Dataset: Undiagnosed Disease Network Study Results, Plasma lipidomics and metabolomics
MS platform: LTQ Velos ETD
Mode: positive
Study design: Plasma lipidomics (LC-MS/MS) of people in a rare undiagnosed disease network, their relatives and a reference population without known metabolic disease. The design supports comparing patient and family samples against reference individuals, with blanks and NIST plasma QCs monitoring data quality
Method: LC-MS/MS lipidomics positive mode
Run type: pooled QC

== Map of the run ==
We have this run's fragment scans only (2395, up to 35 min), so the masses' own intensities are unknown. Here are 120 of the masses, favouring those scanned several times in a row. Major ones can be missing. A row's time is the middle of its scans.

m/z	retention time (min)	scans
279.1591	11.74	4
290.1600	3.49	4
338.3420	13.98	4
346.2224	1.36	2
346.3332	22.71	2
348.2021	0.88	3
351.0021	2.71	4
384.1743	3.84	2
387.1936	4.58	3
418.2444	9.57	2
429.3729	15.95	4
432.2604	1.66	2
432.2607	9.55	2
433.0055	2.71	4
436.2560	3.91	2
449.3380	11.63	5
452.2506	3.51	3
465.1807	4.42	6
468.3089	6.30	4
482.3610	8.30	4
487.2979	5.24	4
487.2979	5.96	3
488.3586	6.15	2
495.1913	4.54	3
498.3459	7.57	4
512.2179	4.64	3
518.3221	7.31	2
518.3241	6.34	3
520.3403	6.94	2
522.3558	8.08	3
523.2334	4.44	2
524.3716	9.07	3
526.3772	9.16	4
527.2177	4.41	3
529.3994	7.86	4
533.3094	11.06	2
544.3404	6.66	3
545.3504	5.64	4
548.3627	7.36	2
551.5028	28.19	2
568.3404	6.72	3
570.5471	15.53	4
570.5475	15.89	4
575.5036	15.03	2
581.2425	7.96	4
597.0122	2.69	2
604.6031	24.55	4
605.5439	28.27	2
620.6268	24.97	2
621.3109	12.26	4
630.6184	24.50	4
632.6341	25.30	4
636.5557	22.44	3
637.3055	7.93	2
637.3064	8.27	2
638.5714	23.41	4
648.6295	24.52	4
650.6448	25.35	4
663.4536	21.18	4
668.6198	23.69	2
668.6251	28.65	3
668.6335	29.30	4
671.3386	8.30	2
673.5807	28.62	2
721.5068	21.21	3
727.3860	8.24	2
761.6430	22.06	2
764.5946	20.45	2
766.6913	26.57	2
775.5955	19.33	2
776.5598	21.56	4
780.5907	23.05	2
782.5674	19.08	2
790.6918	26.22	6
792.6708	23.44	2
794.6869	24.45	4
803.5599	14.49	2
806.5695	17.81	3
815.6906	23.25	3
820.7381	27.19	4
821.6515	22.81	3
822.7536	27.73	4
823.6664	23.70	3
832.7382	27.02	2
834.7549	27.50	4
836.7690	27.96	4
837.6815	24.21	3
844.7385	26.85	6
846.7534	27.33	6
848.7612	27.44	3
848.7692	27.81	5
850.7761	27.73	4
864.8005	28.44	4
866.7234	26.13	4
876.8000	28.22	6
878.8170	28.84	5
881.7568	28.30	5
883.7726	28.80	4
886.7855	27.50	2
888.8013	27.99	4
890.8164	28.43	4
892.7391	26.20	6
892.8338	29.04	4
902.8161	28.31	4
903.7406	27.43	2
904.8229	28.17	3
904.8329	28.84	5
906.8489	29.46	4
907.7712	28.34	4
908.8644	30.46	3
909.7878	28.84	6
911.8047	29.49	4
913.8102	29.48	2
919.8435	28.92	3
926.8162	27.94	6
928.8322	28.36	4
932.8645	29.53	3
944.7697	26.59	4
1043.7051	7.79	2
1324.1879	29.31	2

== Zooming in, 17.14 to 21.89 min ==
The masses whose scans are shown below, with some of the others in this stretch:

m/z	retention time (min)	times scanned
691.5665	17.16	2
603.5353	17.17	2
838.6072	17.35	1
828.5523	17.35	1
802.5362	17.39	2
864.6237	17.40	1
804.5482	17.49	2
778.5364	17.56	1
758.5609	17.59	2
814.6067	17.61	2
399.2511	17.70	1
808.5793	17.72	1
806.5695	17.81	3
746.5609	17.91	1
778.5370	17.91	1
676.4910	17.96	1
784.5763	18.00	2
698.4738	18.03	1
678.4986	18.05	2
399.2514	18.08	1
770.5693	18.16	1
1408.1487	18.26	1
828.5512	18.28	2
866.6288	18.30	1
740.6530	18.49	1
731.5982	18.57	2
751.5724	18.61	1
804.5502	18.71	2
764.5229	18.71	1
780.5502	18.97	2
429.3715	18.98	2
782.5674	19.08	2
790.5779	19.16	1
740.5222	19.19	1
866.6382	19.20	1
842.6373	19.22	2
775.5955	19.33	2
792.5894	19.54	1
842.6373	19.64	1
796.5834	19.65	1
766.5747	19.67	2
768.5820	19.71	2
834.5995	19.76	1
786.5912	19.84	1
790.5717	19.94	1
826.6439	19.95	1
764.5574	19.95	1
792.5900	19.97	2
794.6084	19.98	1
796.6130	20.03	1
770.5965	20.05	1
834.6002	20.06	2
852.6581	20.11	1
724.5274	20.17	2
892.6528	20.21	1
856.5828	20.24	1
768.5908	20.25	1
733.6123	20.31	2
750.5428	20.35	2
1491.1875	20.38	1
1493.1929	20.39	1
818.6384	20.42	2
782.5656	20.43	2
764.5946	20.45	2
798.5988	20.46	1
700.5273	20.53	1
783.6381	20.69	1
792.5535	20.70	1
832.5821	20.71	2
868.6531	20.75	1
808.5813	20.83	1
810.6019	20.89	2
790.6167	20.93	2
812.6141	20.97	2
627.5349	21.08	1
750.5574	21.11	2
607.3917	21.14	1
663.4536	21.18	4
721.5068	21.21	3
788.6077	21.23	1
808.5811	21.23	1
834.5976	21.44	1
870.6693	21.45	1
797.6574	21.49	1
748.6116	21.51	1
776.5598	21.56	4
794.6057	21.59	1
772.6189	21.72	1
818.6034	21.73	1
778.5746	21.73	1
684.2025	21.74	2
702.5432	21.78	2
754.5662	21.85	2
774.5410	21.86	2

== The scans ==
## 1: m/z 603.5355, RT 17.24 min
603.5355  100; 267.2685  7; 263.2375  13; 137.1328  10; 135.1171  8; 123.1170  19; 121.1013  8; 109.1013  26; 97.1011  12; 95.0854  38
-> Likely formula C39H72O5 ([M+H-H2O]+, ion C39H71O4+).
Annotated peaks: 95.0854 C7H11+; 97.1011 C7H13+; 109.1013 C8H13+; 121.1013 C9H13+; 123.1170 C9H15+; 135.1171 C10H15+; 137.1328 C10H17+; 263.2375 C18H31O+; 267.2685 C18H35O+; 603.5355 C39H71O4+ (precursor)

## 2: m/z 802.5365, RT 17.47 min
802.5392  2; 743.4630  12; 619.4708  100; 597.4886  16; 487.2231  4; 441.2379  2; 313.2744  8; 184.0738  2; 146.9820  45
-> Likely formula C44H78NO8P ([M+Na]+, ion C44H78NNaO8P+). Likely class: Glycerophospholipids.
Annotated peaks: 146.9820 C2H5NaO4P+; 313.2744 C19H37O3+; 487.2231 C25H37NaO6P+; 597.4886 C39H65O4+; 743.4630 C41H69NaO8P+ loss of C3H9N; 802.5392 C44H78NNaO8P+ (precursor)

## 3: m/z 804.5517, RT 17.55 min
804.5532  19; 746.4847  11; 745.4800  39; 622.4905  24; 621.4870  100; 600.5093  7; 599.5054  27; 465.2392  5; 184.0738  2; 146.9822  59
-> Likely formula C44H80NO8P ([M+Na]+, ion C44H80NNaO8P+).
Annotated peaks: 146.9822 C2H5NaO4P+; 599.5054 C39H67O4+; 745.4800 C41H71NaO8P+ loss of C3H9N; 804.5532 C44H80NNaO8P+ (precursor)

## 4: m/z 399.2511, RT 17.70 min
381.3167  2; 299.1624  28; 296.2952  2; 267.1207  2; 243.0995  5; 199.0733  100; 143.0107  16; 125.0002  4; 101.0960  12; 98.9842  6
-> Tri(butoxyethyl)phosphate, C18H39O7P, [M+H]+, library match (level 2). SMILES CCCCOCCOP(=O)(OCCOCCCC)OCCOCCCC A positional isomer or stereoisomer could give the same spectrum.
Annotated peaks: 98.9842 H4O4P+; 101.0960 C6H13O+ (piece *CCOCCCC); 125.0002 C2H6O4P+; 143.0107 C2H8O5P+; 199.0733 C6H16O5P+; 243.0995 C8H20O6P+; 299.1624 C12H28O6P+ (piece *OP(=O)(OCCOCCCC)OCCOCCCC)

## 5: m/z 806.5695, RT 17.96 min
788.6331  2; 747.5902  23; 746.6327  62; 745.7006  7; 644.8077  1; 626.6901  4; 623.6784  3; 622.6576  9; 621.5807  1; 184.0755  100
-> Likely formula C46H80NO8P ([M+H]+, ion C46H81NO8P+). Likely class: Glycerophospholipids.
Annotated peaks: 184.0755 C12H10NO+

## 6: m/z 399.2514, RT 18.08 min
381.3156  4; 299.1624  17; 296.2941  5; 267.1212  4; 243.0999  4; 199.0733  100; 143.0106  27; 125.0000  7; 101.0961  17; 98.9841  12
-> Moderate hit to Tri(butoxyethyl)phosphate, CCCCOCCOP(=O)(OCCOCCCC)OCCOCCCC; C18H39O7P as [M+H]+. The formula is firmer than the structure.
Annotated peaks: 125.0000 C2H6O4P+; 143.0106 C2H8O5P+; 199.0733 C6H16O5P+; 243.0999 C8H20O6P+; 299.1624 C12H28O6P+

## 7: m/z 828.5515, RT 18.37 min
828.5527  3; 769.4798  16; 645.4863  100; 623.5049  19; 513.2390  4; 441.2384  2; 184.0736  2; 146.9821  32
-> Likely formula C46H80NO8P ([M+Na]+, ion C46H80NNaO8P+). Likely class: Glycerophospholipids.
Annotated peaks: 146.9821 C2H5NaO4P+; 623.5049 C41H67O4+; 769.4798 C43H71NaO8P+ loss of C3H9N; 828.5527 C46H80NNaO8P+ (precursor)

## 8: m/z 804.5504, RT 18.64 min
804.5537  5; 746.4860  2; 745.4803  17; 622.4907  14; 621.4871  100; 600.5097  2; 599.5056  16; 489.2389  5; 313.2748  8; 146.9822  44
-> Likely formula C44H80NO8P ([M+Na]+, ion C44H80NNaO8P+).
Annotated peaks: 146.9822 C2H5NaO4P+; 313.2748 C19H37O3+; 489.2389 C25H39NaO6P+; 599.5056 C39H67O4+; 745.4803 C41H71NaO8P+ loss of C3H9N; 804.5537 C44H80NNaO8P+ (precursor)

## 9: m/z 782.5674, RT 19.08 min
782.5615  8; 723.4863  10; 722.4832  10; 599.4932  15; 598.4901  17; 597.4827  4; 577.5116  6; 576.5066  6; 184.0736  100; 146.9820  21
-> Ion formula C42H82NNaO8P+; adduct and structure open.
Annotated peaks: 146.9820 C2H5NaO4P+; 782.5615 C42H82NNaO8P+ (precursor)

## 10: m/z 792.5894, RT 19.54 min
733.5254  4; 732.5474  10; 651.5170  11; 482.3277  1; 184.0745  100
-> Lipid: PC O-38:6 (C46H82NO7P, [M+H]+). Sum composition; the individual chains are not resolved.
Annotated peaks: 184.0745 C5H15NO4P+; 732.5474 C44H77O6P+•

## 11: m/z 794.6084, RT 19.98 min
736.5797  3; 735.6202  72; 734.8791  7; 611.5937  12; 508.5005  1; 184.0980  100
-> Tentative composition C46H85NO7P+. A better scan would help confirm this.

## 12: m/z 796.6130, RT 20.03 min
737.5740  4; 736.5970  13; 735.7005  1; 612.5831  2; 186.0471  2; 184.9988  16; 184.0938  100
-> Tentative composition C46H85NO7P+. What was isolated is the M+2 isotope of that ion.

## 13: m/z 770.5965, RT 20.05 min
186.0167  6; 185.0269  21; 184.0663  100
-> Tentative composition C44H83NO7P+. What was isolated is the M+2 isotope of that ion.

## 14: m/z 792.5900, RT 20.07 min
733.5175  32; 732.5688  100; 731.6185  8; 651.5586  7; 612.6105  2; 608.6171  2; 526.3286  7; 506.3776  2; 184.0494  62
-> A weak lead: PC 38:4, C46H84NO8P, [M+H-H2O]+.
Annotated peaks: 526.3286 C28H49NO6P+; 732.5688 C44H79NO5P+ loss of C2H4O2; 733.5175 C43H74O7P+ loss of C3H9N

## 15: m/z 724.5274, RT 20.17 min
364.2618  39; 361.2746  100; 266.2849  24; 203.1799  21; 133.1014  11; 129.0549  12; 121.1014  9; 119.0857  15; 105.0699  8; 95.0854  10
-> Ion formula C41H75NO7P+; adduct and structure open. Likely class: Glycerophospholipids.
Annotated peaks: 95.0854 C7H11+; 105.0699 C8H9+; 119.0857 C9H11+; 121.1014 C9H13+; 129.0549 C6H9O3+; 133.1014 C10H13+; 203.1799 C15H23+; 266.2849 C18H36N+; 361.2746 C23H37O3+; 364.2618 C18H39NO4P+

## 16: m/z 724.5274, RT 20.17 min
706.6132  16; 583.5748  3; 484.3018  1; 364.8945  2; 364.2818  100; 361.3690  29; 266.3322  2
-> Tentative composition C41H75NO7P+. A better scan would help confirm this.

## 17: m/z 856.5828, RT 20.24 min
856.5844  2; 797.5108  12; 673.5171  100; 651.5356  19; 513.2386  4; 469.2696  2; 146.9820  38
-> A weak lead: PC 40:6, C48H84NO8P, [M+Na]+.
Annotated peaks: 146.9820 C2H5NaO4P+; 513.2386 C27H39NaO6P+; 797.5108 C45H75NaO8P+ loss of C3H9N; 856.5844 C48H84NNaO8P+ (precursor)

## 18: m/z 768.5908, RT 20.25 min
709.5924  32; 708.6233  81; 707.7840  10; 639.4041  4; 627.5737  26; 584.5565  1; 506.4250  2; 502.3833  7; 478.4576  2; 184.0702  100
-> Tentative composition C44H83NO7P+. A better scan would help confirm this.

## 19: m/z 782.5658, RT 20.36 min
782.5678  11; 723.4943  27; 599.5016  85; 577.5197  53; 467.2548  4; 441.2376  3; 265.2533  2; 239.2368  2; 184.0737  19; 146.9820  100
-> [M+Na]+ of PC 34:1, C42H82NO8P.
Annotated peaks: 146.9820 C2H5NaO4P+; 723.4943 C39H73NaO8P+ loss of C3H9N; 782.5678 C42H82NNaO8P+ (precursor)

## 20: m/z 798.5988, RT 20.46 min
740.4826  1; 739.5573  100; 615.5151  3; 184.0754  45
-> Tentative composition C45H85NO8P+. A better scan would help confirm this.

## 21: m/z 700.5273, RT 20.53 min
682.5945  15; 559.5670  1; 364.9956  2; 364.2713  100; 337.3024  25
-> Tentative composition C39H75NO7P+.

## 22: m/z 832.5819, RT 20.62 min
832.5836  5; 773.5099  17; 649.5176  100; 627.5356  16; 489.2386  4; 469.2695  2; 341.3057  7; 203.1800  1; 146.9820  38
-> A weak lead: PC 38:4, C46H84NO8P, [M+Na]+.
Annotated peaks: 146.9820 C2H5NaO4P+; 341.3057 C21H41O3+; 773.5099 C43H75NaO8P+ loss of C3H9N; 832.5836 C46H84NNaO8P+ (precursor)

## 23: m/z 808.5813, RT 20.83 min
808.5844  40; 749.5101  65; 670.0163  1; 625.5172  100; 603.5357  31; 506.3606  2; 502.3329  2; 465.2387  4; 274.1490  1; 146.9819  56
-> Tentative composition C44H84NNaO8P+.
Annotated peaks: 146.9819 C2H5NaO4P+; 603.5357 C39H71O4+; 749.5101 C41H75NaO8P+ loss of C3H9N; 808.5844 C44H84NNaO8P+ (precursor)

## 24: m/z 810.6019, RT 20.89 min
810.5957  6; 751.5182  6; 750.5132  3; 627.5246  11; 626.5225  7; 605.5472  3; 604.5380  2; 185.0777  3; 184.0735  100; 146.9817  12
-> Likely formula C46H84NO8P ([M+H]+, ion C46H85NO8P+).
Annotated peaks: 184.0735 C5H15NO4P+; 810.5957 C46H85NO8P+ (precursor)

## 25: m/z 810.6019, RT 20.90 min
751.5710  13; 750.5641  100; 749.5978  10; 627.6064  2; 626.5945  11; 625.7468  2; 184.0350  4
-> Tentative composition C46H85NO8P+. A better scan would help confirm this. Much of the strong signal is not assigned to this ion.

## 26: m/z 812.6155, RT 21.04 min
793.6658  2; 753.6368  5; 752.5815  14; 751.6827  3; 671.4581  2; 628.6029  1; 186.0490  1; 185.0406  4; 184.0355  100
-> Ion formula C46H87NO8P+; adduct and structure open. A better scan would help confirm this.

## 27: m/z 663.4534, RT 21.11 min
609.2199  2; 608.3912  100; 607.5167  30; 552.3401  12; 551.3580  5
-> Ion formula C42H64O4P+; adduct and structure open. A better scan would help confirm this. Much of the strong signal is not assigned to this ion.

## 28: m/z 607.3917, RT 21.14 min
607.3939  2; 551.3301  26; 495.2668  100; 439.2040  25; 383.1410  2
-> Likely formula C38H55O4P ([M+H]+, ion C38H56O4P+). Likely class: Organic phosphoric acids and derivatives.
Ranked candidates for C38H55O4P [M+H]+: CC(C)(C)c1ccc(OP(=O)(Oc2ccc(C(C)(C)C)cc2C(C)(C)C)Oc2ccc(C(C)(C)C)cc2C(C)(C)C)cc1 (in silico) (0.16); (2-tert-butylphenyl) bis(2,4-ditert-butylphenyl) phosphate, CC(C)(C)c1ccc(OP(=O)(Oc2ccccc2C(C)(C)C)Oc2ccc(C(C)(C)C)cc2C(C)(C)C)c(C(C)(C)C)c1 (0.04); something else (0.80)
Annotated peaks: 439.2040 C26H32O4P+; 495.2668 C30H40O4P+; 551.3301 C34H48O4P+ loss of C4H8; 607.3939 C38H56O4P+ (precursor)

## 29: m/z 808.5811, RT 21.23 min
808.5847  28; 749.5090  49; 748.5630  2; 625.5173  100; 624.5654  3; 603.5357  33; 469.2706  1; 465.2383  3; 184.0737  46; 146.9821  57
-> Tentative composition C44H84NNaO8P+. Likely class: Glycerophospholipids.
Annotated peaks: 146.9821 C2H5NaO4P+; 603.5357 C39H71O4+; 749.5090 C41H75NaO8P+ loss of C3H9N; 808.5847 C44H84NNaO8P+ (precursor)

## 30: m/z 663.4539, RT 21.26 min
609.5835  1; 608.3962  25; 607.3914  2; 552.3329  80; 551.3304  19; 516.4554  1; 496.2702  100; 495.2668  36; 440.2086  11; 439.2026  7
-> [M+H]+ of C42H63O4P, probably Tris(2,4-di-tert-butylphenyl)phosphate, CC(C)(C)c1ccc(OP(=O)(Oc2ccc(C(C)(C)C)cc2C(C)(C)C)Oc2ccc(C(C)(C)C)cc2C(C)(C)C)c(C(C)(C)C)c1.

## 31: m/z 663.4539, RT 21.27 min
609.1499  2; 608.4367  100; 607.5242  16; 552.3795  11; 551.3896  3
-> [M+H]+ of C42H63O4P, probably Tris(2,4-di-tert-butylphenyl)phosphate, CC(C)(C)c1ccc(OP(=O)(Oc2ccc(C(C)(C)C)cc2C(C)(C)C)Oc2ccc(C(C)(C)C)cc2C(C)(C)C)c(C(C)(C)C)c1. Likely class: Organic phosphoric acids and derivatives. A better scan would help confirm this.
Ranked candidates for C42H63O4P [M+H]+: Tris(2,4-di-tert-butylphenyl)phosphate, CC(C)(C)c1ccc(OP(=O)(Oc2ccc(C(C)(C)C)cc2C(C)(C)C)Oc2ccc(C(C)(C)C)cc2C(C)(C)C)c(C(C)(C)C)c1 (0.77); something else (0.23)
Annotated peaks: 608.4367 C39H61O3P+•

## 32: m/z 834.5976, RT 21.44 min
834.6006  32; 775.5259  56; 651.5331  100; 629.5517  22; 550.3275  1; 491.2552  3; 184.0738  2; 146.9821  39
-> Tentative composition C46H86NNaO8P+. Likely class: Glycerophospholipids.
Annotated peaks: 146.9821 C2H5NaO4P+; 629.5517 C41H73O4+; 775.5259 C43H77NaO8P+ loss of C3H9N; 834.6006 C46H86NNaO8P+ (precursor)

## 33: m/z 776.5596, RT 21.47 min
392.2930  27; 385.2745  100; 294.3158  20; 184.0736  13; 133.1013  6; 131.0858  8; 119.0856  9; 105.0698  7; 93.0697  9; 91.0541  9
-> Ion formula C45H79NO7P+; adduct and structure open. Likely class: Glycerophospholipids.
Annotated peaks: 91.0541 C7H7+; 93.0697 C7H9+; 105.0698 C8H9+; 119.0856 C9H11+; 131.0858 C10H11+; 133.1013 C10H13+; 184.0736 C5H15NO4P+; 294.3158 C20H40N+; 385.2745 C25H37O3+; 392.2930 C20H43NO4P+

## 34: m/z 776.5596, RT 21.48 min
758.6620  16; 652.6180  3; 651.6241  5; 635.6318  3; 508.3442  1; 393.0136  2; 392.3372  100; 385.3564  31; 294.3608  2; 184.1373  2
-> Tentative composition C45H79NO7P+.

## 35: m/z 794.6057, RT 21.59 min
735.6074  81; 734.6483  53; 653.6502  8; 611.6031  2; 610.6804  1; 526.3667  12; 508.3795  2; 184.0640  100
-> A weak lead: PC 38:3, C46H86NO8P, [M+H-H2O]+. A better scan would help confirm this.
Annotated peaks: 526.3667 C29H53NO5P+; 735.6074 C45H84O5P+ loss of CHNO2

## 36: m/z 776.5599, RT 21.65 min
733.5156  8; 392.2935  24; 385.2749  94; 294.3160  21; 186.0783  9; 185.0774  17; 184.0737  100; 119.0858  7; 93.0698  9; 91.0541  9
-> Ion formula C45H79NO7P+; adduct and structure open.
Annotated peaks: 91.0541 C7H7+; 93.0698 C7H9+; 119.0858 C9H11+; 184.0737 C5H15NO4P+; 294.3160 C20H40N+; 385.2749 C25H37O3+; 733.5156 C43H74O7P+ loss of C2H5N

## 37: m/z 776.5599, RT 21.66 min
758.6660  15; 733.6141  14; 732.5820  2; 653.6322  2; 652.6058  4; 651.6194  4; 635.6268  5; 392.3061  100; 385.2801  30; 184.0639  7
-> Tentative composition C45H79NO7P+.

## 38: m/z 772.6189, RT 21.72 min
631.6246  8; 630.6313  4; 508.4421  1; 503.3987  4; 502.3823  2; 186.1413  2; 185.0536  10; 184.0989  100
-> Tentative composition C44H87NO7P+. A better scan would help confirm this. Much of the strong signal is not assigned to this ion.

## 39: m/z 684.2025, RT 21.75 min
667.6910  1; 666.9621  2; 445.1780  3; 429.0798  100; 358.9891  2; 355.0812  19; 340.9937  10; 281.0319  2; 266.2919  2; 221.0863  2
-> Reads as siloxane background ion. A better scan would help confirm this.

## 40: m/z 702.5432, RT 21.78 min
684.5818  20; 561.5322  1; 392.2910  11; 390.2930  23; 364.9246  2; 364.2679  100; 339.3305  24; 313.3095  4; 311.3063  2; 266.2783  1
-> Tentative composition C39H77NO7P+.

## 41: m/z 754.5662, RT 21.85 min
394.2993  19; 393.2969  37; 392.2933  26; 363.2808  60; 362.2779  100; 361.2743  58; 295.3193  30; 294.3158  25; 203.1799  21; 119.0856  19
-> Low-mass fragments fit 119.0856 C9H11+. No formula scored well. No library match.

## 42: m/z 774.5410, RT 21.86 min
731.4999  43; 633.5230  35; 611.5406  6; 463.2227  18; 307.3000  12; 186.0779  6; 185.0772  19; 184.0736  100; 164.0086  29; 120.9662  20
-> Tentative composition C43H78NNaO7P+. A better scan would help confirm this.
Annotated peaks: 164.0086 C2H8NNaO4P+; 307.3000 C21H39O+; 463.2227 C23H37NaO6P+; 731.4999 C41H73NaO7P+ loss of C2H5N

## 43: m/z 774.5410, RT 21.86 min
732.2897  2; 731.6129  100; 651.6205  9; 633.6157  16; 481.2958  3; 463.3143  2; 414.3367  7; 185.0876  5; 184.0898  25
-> Tentative composition C43H78NNaO7P+. A better scan would help confirm this. Much of the strong signal is not assigned to this ion.

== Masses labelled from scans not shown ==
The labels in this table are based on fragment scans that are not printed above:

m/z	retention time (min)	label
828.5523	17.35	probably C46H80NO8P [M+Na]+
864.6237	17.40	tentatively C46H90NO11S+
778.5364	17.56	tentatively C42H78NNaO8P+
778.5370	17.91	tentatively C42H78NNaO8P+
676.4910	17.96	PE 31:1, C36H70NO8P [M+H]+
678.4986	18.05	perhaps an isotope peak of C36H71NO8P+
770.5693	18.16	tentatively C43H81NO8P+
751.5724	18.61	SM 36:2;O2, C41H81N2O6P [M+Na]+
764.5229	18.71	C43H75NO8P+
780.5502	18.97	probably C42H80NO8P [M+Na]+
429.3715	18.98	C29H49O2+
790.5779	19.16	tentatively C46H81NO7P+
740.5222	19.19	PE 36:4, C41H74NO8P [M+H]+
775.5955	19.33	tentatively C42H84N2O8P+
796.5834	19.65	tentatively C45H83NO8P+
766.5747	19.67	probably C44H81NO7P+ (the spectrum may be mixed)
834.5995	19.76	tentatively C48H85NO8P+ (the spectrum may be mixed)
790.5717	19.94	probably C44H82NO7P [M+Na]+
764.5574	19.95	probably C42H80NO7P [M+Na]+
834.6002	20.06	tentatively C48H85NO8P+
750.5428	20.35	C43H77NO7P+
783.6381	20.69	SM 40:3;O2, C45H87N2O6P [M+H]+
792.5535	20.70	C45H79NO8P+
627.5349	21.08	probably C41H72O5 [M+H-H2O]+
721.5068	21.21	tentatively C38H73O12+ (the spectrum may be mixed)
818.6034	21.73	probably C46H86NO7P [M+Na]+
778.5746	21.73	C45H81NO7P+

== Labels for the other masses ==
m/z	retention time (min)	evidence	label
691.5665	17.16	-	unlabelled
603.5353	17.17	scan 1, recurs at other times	probably C39H72O5 [M+H-H2O]+ (perhaps background, or a peak's tail)
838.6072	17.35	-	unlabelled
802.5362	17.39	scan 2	probably C44H78NO8P [M+Na]+
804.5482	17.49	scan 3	probably C44H80NO8P [M+Na]+
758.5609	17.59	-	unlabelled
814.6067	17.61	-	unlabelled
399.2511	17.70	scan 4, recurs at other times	putatively Tri(butoxyethyl)phosphate, C18H39O7P [M+H]+, usually a lab contaminant (perhaps background, or a peak's tail)
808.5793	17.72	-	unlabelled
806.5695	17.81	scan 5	probably C46H80NO8P [M+H]+
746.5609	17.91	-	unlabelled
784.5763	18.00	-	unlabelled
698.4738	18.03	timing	probably [M+Na]+ of the molecule that gives 676.4910 (PE 31:1)
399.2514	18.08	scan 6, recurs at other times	tentatively Tri(butoxyethyl)phosphate or an isomer, C18H39O7P [M+H]+, usually a lab contaminant (perhaps background, or a peak's tail)
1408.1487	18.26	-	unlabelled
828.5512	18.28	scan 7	probably C46H80NO8P [M+Na]+
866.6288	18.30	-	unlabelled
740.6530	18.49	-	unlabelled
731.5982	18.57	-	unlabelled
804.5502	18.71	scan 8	probably C44H80NO8P [M+Na]+
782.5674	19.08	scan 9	C42H82NNaO8P+
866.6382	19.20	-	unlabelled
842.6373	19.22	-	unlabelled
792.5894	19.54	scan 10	PC O-38:6, C46H82NO7P [M+H]+
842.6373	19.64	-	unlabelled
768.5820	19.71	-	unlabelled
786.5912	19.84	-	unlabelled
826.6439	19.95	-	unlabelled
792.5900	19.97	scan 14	tentatively PC 38:4, C46H84NO8P [M+H-H2O]+
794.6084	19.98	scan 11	tentatively C46H85NO7P+
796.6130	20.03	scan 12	perhaps an isotope peak of C46H85NO7P+
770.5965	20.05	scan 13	perhaps an isotope peak of C44H83NO7P+
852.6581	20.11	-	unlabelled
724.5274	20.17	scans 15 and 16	C41H75NO7P+
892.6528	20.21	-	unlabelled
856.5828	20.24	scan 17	tentatively PC 40:6, C48H84NO8P [M+Na]+
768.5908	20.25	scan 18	tentatively C44H83NO7P+
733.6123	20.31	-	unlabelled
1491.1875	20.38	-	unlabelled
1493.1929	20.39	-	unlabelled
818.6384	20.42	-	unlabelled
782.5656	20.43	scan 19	PC 34:1, C42H82NO8P [M+Na]+
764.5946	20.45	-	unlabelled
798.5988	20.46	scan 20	tentatively C45H85NO8P+
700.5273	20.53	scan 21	tentatively C39H75NO7P+
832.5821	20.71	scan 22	tentatively PC 38:4, C46H84NO8P [M+Na]+
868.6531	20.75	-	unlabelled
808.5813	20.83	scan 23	tentatively C44H84NNaO8P+
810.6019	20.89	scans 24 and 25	probably C46H84NO8P [M+H]+
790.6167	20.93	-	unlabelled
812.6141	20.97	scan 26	probably C46H87NO8P+
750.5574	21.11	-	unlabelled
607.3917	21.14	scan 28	probably C38H55O4P [M+H]+
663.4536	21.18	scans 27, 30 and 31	likely Tris(2,4-di-tert-butylphenyl)phosphate, C42H63O4P [M+H]+, usually a lab contaminant
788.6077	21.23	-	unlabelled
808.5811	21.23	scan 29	tentatively C44H84NNaO8P+
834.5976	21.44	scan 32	tentatively C46H86NNaO8P+
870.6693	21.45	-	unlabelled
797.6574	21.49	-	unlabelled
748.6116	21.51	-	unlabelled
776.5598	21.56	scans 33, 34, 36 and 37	C45H79NO7P+
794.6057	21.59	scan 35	tentatively PC 38:3, C46H86NO8P [M+H-H2O]+
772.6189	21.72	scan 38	tentatively C44H87NO7P+ (the spectrum may be mixed)
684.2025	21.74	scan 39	probably a siloxane background ion
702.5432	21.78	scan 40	tentatively C39H77NO7P+
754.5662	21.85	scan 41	unlabelled
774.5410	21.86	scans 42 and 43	tentatively C43H78NNaO7P+

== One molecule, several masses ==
- At 17.96 min, 2 masses probably come from one molecule, PE 31:1 (C36H70NO8P): 676.4910 [M+H]+ and 698.4738 [M+Na]+.